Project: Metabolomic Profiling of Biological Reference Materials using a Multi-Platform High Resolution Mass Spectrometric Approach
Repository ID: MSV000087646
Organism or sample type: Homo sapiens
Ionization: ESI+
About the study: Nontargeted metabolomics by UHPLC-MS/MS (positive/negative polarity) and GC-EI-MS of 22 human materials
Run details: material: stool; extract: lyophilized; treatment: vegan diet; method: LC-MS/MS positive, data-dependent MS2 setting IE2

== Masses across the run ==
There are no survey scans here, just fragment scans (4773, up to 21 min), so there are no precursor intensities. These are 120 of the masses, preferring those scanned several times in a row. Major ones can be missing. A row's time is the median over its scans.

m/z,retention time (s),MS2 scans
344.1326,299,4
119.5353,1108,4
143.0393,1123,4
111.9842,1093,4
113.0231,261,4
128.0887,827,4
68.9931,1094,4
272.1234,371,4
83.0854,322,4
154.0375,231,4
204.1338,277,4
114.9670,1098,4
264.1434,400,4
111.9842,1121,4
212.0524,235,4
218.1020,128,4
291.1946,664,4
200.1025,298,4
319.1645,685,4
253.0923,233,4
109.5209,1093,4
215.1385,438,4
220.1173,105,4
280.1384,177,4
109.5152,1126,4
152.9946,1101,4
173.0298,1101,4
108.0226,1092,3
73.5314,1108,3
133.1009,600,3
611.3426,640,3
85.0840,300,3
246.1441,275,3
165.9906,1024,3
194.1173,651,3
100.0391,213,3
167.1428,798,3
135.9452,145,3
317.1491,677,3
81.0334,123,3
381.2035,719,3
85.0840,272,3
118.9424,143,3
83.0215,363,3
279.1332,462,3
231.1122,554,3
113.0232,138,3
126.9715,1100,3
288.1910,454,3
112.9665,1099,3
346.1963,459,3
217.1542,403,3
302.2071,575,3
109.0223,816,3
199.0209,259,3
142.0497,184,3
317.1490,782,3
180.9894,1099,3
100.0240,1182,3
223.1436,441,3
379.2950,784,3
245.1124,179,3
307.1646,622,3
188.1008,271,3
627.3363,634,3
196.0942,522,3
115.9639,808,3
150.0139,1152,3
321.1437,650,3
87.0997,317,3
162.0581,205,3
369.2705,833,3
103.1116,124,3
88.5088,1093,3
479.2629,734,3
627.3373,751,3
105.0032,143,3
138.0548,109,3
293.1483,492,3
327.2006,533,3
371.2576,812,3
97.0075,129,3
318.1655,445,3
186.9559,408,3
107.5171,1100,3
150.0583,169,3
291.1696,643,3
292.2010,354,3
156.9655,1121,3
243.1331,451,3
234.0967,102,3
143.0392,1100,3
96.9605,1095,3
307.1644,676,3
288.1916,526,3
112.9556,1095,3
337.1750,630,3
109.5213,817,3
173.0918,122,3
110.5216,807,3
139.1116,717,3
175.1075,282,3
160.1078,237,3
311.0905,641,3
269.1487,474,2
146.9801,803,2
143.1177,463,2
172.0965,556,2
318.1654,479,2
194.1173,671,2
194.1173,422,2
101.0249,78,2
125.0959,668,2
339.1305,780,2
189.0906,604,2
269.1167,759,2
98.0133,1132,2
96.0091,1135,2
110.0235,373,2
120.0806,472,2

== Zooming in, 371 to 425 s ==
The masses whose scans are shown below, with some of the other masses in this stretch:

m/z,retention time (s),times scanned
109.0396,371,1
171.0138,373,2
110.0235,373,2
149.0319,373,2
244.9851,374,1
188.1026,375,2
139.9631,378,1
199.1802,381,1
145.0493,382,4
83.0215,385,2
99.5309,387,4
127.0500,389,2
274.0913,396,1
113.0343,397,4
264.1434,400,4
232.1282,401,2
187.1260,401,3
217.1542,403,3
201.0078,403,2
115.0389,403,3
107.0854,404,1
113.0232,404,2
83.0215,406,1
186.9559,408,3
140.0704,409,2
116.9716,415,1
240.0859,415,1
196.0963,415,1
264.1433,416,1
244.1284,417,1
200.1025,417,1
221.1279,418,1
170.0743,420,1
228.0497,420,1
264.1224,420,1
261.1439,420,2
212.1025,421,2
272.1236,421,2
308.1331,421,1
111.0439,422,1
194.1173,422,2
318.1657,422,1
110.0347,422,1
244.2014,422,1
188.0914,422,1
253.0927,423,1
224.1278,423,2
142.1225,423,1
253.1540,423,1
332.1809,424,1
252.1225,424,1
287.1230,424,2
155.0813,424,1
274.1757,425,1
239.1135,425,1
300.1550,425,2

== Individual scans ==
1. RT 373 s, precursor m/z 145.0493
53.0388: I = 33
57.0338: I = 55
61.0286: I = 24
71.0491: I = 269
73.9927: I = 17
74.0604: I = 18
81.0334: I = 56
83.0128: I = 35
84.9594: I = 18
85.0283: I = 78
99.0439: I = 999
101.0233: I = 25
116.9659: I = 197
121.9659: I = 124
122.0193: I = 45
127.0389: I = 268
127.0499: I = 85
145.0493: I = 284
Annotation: Ion formula C6H9O4+; adduct and structure open. (p = 1.00).
Peak formulas, by exact mass:
  57.0338: C3H5O+ (C3H4O3 lost)
  71.0491: C4H7O+ (C2H2O3 lost)
  81.0334: C5H5O+ (CH2O2 + H2O lost)
  85.0283: C4H5O2+ (C2H4O2 lost)
  99.0439: C5H7O2+ (CH2O2 lost)
  127.0389: C6H7O3+ (H2O lost)
  145.0493: C6H9O4+ precursor

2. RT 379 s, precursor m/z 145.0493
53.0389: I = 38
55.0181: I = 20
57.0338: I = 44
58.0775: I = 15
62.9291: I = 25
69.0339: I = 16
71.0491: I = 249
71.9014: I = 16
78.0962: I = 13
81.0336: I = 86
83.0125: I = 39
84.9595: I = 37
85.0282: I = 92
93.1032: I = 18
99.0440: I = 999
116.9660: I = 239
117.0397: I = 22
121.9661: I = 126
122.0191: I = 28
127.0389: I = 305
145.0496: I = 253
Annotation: Ion formula C6H9O4+; adduct and structure open. (p = 1.00).
Peak formulas, by exact mass:
  57.0338: C3H5O+ (C3H4O3 lost)
  71.0491: C4H7O+ (C2H2O3 lost)
  81.0336: C5H5O+ (CH2O2 + H2O lost)
  85.0282: C4H5O2+ (C2H4O2 lost)
  99.0440: C5H7O2+ (CH2O2 lost)
  127.0389: C6H7O3+ (H2O lost)
  145.0496: C6H9O4+ precursor

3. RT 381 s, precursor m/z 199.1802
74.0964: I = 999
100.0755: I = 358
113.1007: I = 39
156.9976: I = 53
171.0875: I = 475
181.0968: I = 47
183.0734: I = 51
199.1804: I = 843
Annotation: Ion C11H23N2O+, likely [M+H]+ of C11H22N2O; structure open. (p = 0.98).
Peak formulas, by exact mass:
  74.0964: C4H12N+
  100.0755: C5H10NO+ (C6H13N lost)
  199.1804: C11H23N2O+ precursor
Candidates for C11H22N2O [M+H]+, with the chance of each:
  3-cyclohexyl-1,1-diethylurea, CCN(CC)C(=O)NC1CCCCC1, p=0.20
  3-(cyclopentylmethyl)-1,1-diethylurea, CCN(CC)C(=O)NCC1CCCC1, p=0.04
  none of these, p=0.76

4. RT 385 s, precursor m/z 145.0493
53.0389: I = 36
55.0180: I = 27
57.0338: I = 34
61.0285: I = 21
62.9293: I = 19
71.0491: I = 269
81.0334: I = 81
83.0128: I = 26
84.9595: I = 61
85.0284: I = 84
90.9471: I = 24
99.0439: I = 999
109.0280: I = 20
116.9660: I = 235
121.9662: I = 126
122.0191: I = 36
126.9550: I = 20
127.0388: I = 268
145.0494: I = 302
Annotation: Ion formula C6H9O4+; adduct and structure open. (p = 1.00).
Peak formulas, by exact mass:
  71.0491: C4H7O+ (C2H2O3 lost)
  81.0334: C5H5O+ (CH2O2 + H2O lost)
  85.0284: C4H5O2+ (C2H4O2 lost)
  99.0439: C5H7O2+ (CH2O2 lost)
  127.0388: C6H7O3+ (H2O lost)
  145.0494: C6H9O4+ precursor

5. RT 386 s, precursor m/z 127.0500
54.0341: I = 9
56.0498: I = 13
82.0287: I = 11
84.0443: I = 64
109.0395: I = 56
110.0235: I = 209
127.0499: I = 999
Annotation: Level 2: Thymine | C5H6N2O2 | [M+H]+ | c1nc(O)nc(O)c1C.
Peak formulas, by exact mass:
  54.0341: C3H4N+ (C2H3NO2 lost)
  56.0498: C3H6N+ (C2HNO2 lost)
  82.0287: C4H4NO+ (CH3NO lost)
  84.0443: C4H6NO+ (HNCO lost)
  109.0395: C5H5N2O+ (H2O lost)
  110.0235: C5H4NO2+ (NH3 lost)
  127.0499: C5H7N2O2+ precursor

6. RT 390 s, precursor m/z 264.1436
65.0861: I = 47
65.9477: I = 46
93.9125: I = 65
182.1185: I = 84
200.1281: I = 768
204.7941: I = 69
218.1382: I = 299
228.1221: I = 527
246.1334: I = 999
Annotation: Ion C11H22NO6+, likely [M+H]+ of C11H21NO6; structure open. (p = 0.96).
Peak formulas, by exact mass:
  200.1281: C10H18NO3+ (CH2O2 + H2O lost)
  218.1382: C10H20NO4+ (CH2O2 lost)
  228.1221: C11H18NO4+ (2 H2O lost)
  246.1334: C11H20NO5+ (H2O lost)
Candidates for C11H21NO6 [M+H]+, with the chance of each:
  CC(C)CC(NCC(=O)C(O)C(O)CO)C(=O)O, p=0.19
  CC(C)CC(NCC1(O)OCC(O)C1O)C(=O)O (in silico), p=0.11
  CCC(C)C(NCC(=O)C(O)C(O)CO)C(=O)O, p=0.04
  none of these, p=0.66

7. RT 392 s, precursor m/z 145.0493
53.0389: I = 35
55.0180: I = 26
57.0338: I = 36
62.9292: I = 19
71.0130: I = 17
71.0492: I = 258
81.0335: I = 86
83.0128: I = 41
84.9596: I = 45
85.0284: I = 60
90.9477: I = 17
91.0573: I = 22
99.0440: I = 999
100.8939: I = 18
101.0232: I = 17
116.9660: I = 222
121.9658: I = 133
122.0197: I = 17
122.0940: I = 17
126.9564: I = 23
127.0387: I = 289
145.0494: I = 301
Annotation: Ion formula C6H9O4+; adduct and structure open. (p = 1.00).
Peak formulas, by exact mass:
  71.0492: C4H7O+ (C2H2O3 lost)
  81.0335: C5H5O+ (CH2O2 + H2O lost)
  83.0128: C4H3O2+ (C2H6O2 lost)
  85.0284: C4H5O2+ (C2H4O2 lost)
  99.0440: C5H7O2+ (CH2O2 lost)
  127.0387: C6H7O3+ (H2O lost)
  145.0494: C6H9O4+ precursor

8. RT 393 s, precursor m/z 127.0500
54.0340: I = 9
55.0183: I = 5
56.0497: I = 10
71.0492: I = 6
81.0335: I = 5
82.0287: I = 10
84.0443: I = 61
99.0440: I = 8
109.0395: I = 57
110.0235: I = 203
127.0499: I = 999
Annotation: C5H6N2O2, seen as [M+H]+. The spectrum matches Thymine, Cc1cnc(O)nc1O (MSI level 2).
Peak formulas, by exact mass:
  54.0340: C3H4N+ (C2H3NO2 lost)
  56.0497: C3H6N+ (C2HNO2 lost)
  82.0287: C4H4NO+ (CH3NO lost)
  84.0443: C4H6NO+ (HNCO lost)
  109.0395: C5H5N2O+ (H2O lost)
  110.0235: C5H4NO2+ (NH3 lost)
  127.0499: C5H7N2O2+ precursor

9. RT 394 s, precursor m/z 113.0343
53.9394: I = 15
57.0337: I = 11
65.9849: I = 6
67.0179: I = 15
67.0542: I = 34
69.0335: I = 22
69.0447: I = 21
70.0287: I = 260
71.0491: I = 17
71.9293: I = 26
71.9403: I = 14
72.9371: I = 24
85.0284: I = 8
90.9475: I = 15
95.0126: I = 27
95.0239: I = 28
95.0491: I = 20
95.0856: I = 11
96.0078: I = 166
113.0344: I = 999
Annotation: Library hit: Uracil; C4H4N2O2; [M+H]+; c1(=O)[nH]ccc(=O)[nH]1.
Peak formulas, by exact mass:
  69.0447: C3H5N2+ (CO2 lost)
  70.0287: C3H4NO+ (HNCO lost)
  95.0239: C4H3N2O+ (H2O lost)
  96.0078: C4H2NO2+ (NH3 lost)
  113.0344: C4H5N2O2+ precursor

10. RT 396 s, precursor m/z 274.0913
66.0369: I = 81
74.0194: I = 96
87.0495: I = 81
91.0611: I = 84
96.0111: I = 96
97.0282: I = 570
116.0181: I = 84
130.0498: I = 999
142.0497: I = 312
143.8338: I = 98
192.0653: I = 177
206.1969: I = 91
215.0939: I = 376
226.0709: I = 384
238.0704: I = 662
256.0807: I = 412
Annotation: Tentative composition C11H16NO7+. (p = 0.72).
Peak formulas, by exact mass:
  97.0282: C5H5O2+
  130.0498: C5H8NO3+
  142.0497: C6H8NO3+
  192.0653: C10H10NO3+
  226.0709: C10H12NO5+ (CH4O2 lost)
  238.0704: C11H12NO5+ (2 H2O lost)
  256.0807: C11H14NO6+ (H2O lost)

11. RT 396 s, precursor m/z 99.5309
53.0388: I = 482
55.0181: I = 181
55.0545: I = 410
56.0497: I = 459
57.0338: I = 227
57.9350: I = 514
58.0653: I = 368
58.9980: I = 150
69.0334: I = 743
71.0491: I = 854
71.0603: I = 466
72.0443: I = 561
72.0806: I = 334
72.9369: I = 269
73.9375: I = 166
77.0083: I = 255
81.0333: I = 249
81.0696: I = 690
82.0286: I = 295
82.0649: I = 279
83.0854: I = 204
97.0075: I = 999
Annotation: No confident formula. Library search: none.

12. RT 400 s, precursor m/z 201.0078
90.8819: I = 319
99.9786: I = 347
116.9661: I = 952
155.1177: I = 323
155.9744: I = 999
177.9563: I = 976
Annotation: Likely inorganic or metal-containing ion. (p = 0.80)

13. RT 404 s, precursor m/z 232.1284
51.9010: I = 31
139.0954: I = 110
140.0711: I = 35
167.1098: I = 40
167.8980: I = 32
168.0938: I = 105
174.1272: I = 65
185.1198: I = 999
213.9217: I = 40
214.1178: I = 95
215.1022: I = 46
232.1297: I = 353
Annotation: Tentative composition C9H18N3O4+. This ion alone may not settle the call. Some main peaks are unassigned, so the spectrum may be mixed.

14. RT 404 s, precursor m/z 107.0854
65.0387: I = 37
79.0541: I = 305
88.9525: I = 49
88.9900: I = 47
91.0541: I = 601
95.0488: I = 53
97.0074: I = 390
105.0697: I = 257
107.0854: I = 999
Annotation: Ion formula C8H11+; adduct and structure open. (p = 1.00).
Peak formulas, by exact mass:
  65.0387: C5H5+ (C3H6 lost)
  79.0541: C6H7+ (C2H4 lost)
  91.0541: C7H7+ (CH4 lost)
  107.0854: C8H11+ precursor
Candidates for C8H12O [M+H-H2O]+, with the chance of each:
  2,5-dimethylcyclohexa-2,4-dien-1-ol, CC1=CC=C(C)C(O)C1, p=0.07
  1,5-dimethylcyclohexa-2,4-dien-1-ol, CC1=CC=CC(C)(O)C1, p=0.06
  1,4-dimethylcyclohexa-2,4-dien-1-ol, CC1=CCC(C)(O)C=C1, p=0.05
  none of these, p=0.82

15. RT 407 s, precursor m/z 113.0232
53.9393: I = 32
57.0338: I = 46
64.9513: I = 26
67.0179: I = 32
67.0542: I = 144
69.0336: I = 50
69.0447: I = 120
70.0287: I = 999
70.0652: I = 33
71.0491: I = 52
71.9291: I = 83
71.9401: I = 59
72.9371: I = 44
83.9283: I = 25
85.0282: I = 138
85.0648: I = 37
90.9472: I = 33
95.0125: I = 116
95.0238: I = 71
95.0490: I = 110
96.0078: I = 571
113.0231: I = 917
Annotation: Ion formula C5H5O3+; adduct and structure open. This scan alone may not settle the call.

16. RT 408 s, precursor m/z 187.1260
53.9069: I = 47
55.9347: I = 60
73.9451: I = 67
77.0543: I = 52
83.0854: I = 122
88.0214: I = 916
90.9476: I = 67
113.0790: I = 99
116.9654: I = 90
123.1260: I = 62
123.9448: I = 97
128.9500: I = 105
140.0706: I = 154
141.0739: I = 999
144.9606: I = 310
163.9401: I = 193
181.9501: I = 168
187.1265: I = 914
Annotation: [M+H]+ of C9H18N2S; best candidate, uncertain: 3-cyclohexyl-1,1-dimethylthiourea, CN(C)C(=S)NC1CCCCC1. This scan alone may not settle the call. (p = 0.53).
Peak formulas, by exact mass:
  83.0854: C6H11+
  88.0214: C3H6NS+ (C6H13N lost)
  141.0739: C8H13S+ (CH6N2 lost)
  187.1265: C9H19N2S+ precursor
Candidates for C9H18N2S [M+H]+, with the chance of each:
  3-cyclohexyl-1,1-dimethylthiourea, CN(C)C(=S)NC1CCCCC1, p=0.53
  none of these, p=0.47

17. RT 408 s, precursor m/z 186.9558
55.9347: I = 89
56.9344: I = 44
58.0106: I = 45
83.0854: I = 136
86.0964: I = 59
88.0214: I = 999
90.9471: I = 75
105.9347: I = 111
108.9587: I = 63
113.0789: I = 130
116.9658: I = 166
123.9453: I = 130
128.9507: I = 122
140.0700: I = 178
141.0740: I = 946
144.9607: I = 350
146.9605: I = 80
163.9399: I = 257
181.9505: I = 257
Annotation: Likely inorganic or metal-containing ion. This scan alone may not settle the call. (p = 0.78)

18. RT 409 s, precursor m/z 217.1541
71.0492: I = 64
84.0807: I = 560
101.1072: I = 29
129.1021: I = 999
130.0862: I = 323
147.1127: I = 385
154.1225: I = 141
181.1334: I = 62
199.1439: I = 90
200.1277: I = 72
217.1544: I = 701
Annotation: Level 2: Lys-C4:0 | C10H20N2O3 | [M+H]+ | CCCC(=O)NC(CCCCN)C(=O)O Could also be C4:0 N-Acyl Lysine (CCCC(=O)NCCCCC(N)C(=O)O).
Peak formulas, by exact mass:
  71.0492: C4H7O+
  84.0807: C5H10N+
  101.1072: C5H13N2+
  129.1021: C6H13N2O+ (C4H8O2 lost)
  130.0862: C6H12NO2+ (C4H9NO lost)
  147.1127: C6H15N2O2+ (C4H6O lost)
  154.1225: C9H16NO+ (CH5NO2 lost)
  181.1334: C10H17N2O+ (2 H2O lost)
  199.1439: C10H19N2O2+ (H2O lost)
  200.1277: C10H18NO3+ (NH3 lost)
  217.1544: C10H21N2O3+ precursor

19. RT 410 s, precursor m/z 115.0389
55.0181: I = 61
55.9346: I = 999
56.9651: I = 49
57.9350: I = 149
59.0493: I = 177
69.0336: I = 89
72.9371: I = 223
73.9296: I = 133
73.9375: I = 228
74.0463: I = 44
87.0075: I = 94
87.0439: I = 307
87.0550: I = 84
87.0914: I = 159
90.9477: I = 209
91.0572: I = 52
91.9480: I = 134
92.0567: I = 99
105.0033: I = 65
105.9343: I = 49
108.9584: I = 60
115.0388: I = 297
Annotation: Ion formula C5H7O3+; adduct and structure open. This scan alone may not settle the call. Some main peaks are unassigned, so the spectrum may be mixed.

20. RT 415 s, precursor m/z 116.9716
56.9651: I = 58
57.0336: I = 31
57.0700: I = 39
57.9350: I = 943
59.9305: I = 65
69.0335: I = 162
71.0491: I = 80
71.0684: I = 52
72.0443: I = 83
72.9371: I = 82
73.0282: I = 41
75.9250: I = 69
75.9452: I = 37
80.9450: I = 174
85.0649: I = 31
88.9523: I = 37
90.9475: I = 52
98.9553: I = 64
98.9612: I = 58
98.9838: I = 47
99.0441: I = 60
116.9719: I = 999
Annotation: Likely inorganic or metal-containing ion. (p = 0.80)

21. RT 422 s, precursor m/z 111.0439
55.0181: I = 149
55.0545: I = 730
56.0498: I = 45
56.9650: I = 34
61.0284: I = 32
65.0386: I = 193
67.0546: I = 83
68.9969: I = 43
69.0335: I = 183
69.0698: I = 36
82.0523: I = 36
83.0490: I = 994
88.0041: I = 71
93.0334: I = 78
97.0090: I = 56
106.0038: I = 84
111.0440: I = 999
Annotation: Ion C6H7O2+, likely [M+H]+ of C6H6O2; structure open. (p = 0.92).
Peak formulas, by exact mass:
  55.0181: C3H3O+ (C3H4O lost)
  55.0545: C4H7+ (C2O2 lost)
  65.0386: C5H5+ (CH2O2 lost)
  67.0546: C5H7+ (CO2 lost)
  68.9969: C3HO2+ (C3H6 lost)
  69.0335: C4H5O+ (C2H2O lost)
  83.0490: C5H7O+ (CO lost)
  93.0334: C6H5O+ (H2O lost)
  111.0440: C6H7O2+ precursor
Candidates for C6H6O2 [M+H]+, with the chance of each:
  2-Furanacetaldehyde, O=CCc1ccco1, p=0.11
  Hydroquinone, Oc1ccc(O)cc1, p=0.05
  Resorcinol, Oc1cccc(O)c1, p=0.04
  2-(furan-3-yl)acetaldehyde, O=CCc1ccoc1, p=0.03
  none of these, p=0.77

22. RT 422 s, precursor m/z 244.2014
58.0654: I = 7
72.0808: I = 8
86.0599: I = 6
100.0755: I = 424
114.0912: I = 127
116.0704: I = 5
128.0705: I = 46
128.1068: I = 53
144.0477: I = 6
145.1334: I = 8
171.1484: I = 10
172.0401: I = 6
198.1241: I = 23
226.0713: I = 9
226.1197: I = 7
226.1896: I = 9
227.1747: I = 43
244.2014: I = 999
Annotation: Ion C12H26N3O2+, likely [M+H]+ of C12H25N3O2; structure open. (p = 0.94).
Peak formulas, by exact mass:
  100.0755: C5H10NO+
  114.0912: C6H12NO+
  128.0705: C6H10NO2+
  128.1068: C7H14NO+
  227.1747: C12H23N2O2+ (NH3 lost)
  244.2014: C12H26N3O2+ precursor
Candidates for C12H25N3O2 [M+H]+, with the chance of each:
  CCC(=O)NCCCCNCCCNC(C)=O (in silico), p=0.11
  CCC(=O)NCCCNCCCCNC(C)=O (in silico), p=0.05
  none of these, p=0.84

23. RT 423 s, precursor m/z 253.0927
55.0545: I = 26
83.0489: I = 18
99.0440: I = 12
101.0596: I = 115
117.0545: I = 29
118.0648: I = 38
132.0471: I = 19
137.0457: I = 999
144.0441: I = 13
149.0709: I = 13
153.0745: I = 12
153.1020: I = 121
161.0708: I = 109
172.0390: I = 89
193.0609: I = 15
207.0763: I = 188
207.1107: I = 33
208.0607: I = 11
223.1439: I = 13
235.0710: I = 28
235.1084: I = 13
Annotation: Ion C10H13N4O4+, likely [M+H]+ of C10H12N4O4; structure open. (p = 1.00).
Peak formulas, by exact mass:
  101.0596: C5H9O2+
  137.0457: C5H5N4O+
  153.1020: C8H13N2O+ (C2N2O3 lost)
  161.0708: C9H9N2O+ (CH4N2O3 lost)
Candidates for C10H12N4O4 [M+H]+, with the chance of each:
  Deoxyinosine, O=c1[nH]cnc2c1ncn2C1CC(O)C(CO)O1, p=0.17
  none of these, p=0.83

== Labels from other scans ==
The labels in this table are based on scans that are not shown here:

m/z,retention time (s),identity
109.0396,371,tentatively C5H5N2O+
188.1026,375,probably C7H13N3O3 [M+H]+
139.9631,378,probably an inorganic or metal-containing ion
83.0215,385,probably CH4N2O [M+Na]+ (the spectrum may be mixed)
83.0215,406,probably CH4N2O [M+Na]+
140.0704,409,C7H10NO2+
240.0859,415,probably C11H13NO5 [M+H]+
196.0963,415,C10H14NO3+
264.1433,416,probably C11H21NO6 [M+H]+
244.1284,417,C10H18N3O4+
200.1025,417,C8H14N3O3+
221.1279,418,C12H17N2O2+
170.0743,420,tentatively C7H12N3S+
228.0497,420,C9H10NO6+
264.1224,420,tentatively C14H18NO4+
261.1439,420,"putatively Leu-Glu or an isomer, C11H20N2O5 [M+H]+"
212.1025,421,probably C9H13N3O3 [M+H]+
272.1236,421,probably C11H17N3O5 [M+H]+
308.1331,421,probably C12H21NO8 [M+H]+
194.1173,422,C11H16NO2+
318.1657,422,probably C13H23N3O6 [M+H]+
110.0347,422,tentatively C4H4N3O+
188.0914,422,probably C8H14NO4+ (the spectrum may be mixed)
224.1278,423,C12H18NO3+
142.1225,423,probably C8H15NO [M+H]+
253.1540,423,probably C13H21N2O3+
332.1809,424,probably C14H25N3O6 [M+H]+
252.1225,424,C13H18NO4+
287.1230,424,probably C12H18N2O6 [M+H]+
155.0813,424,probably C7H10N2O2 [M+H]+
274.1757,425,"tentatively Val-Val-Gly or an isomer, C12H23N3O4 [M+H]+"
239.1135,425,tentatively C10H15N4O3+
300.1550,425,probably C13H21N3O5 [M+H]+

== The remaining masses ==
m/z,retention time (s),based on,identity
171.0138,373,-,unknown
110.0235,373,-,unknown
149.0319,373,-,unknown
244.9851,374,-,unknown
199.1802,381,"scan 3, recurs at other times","probably C11H22N2O [M+H]+ (perhaps background, or a peak's tail)"
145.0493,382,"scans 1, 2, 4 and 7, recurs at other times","C6H9O4+ (perhaps background, or a peak's tail)"
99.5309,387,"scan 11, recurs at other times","unknown (perhaps background, or a peak's tail)"
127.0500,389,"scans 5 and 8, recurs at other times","putatively Thymine, C5H6N2O2 [M+H]+ (perhaps background, or a peak's tail)"
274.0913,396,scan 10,tentatively C11H16NO7+
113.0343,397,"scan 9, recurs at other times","putatively Uracil, C4H4N2O2 [M+H]+ (perhaps background, or a peak's tail)"
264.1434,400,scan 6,probably C11H21NO6 [M+H]+
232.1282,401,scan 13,tentatively C9H18N3O4+ (the spectrum may be mixed)
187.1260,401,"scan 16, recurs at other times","tentatively 3-cyclohexyl-1,1-dimethylthiourea, C9H18N2S [M+H]+ (perhaps background, or a peak's tail)"
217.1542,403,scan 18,"putatively Lys-C4:0 or an isomer, C10H20N2O3 [M+H]+"
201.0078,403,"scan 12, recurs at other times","probably an inorganic or metal-containing ion (perhaps background, or a peak's tail)"
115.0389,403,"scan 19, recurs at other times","probably C5H7O3+ (the spectrum may be mixed) (perhaps background, or a peak's tail)"
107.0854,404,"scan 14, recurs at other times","C8H11+ (perhaps background, or a peak's tail)"
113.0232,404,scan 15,probably C5H5O3+
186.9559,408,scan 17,probably an inorganic or metal-containing ion
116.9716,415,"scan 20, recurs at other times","probably an inorganic or metal-containing ion (perhaps background, or a peak's tail)"
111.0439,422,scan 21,probably C6H6O2 [M+H]+
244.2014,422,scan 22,probably C12H25N3O2 [M+H]+
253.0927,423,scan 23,probably C10H12N4O4 [M+H]+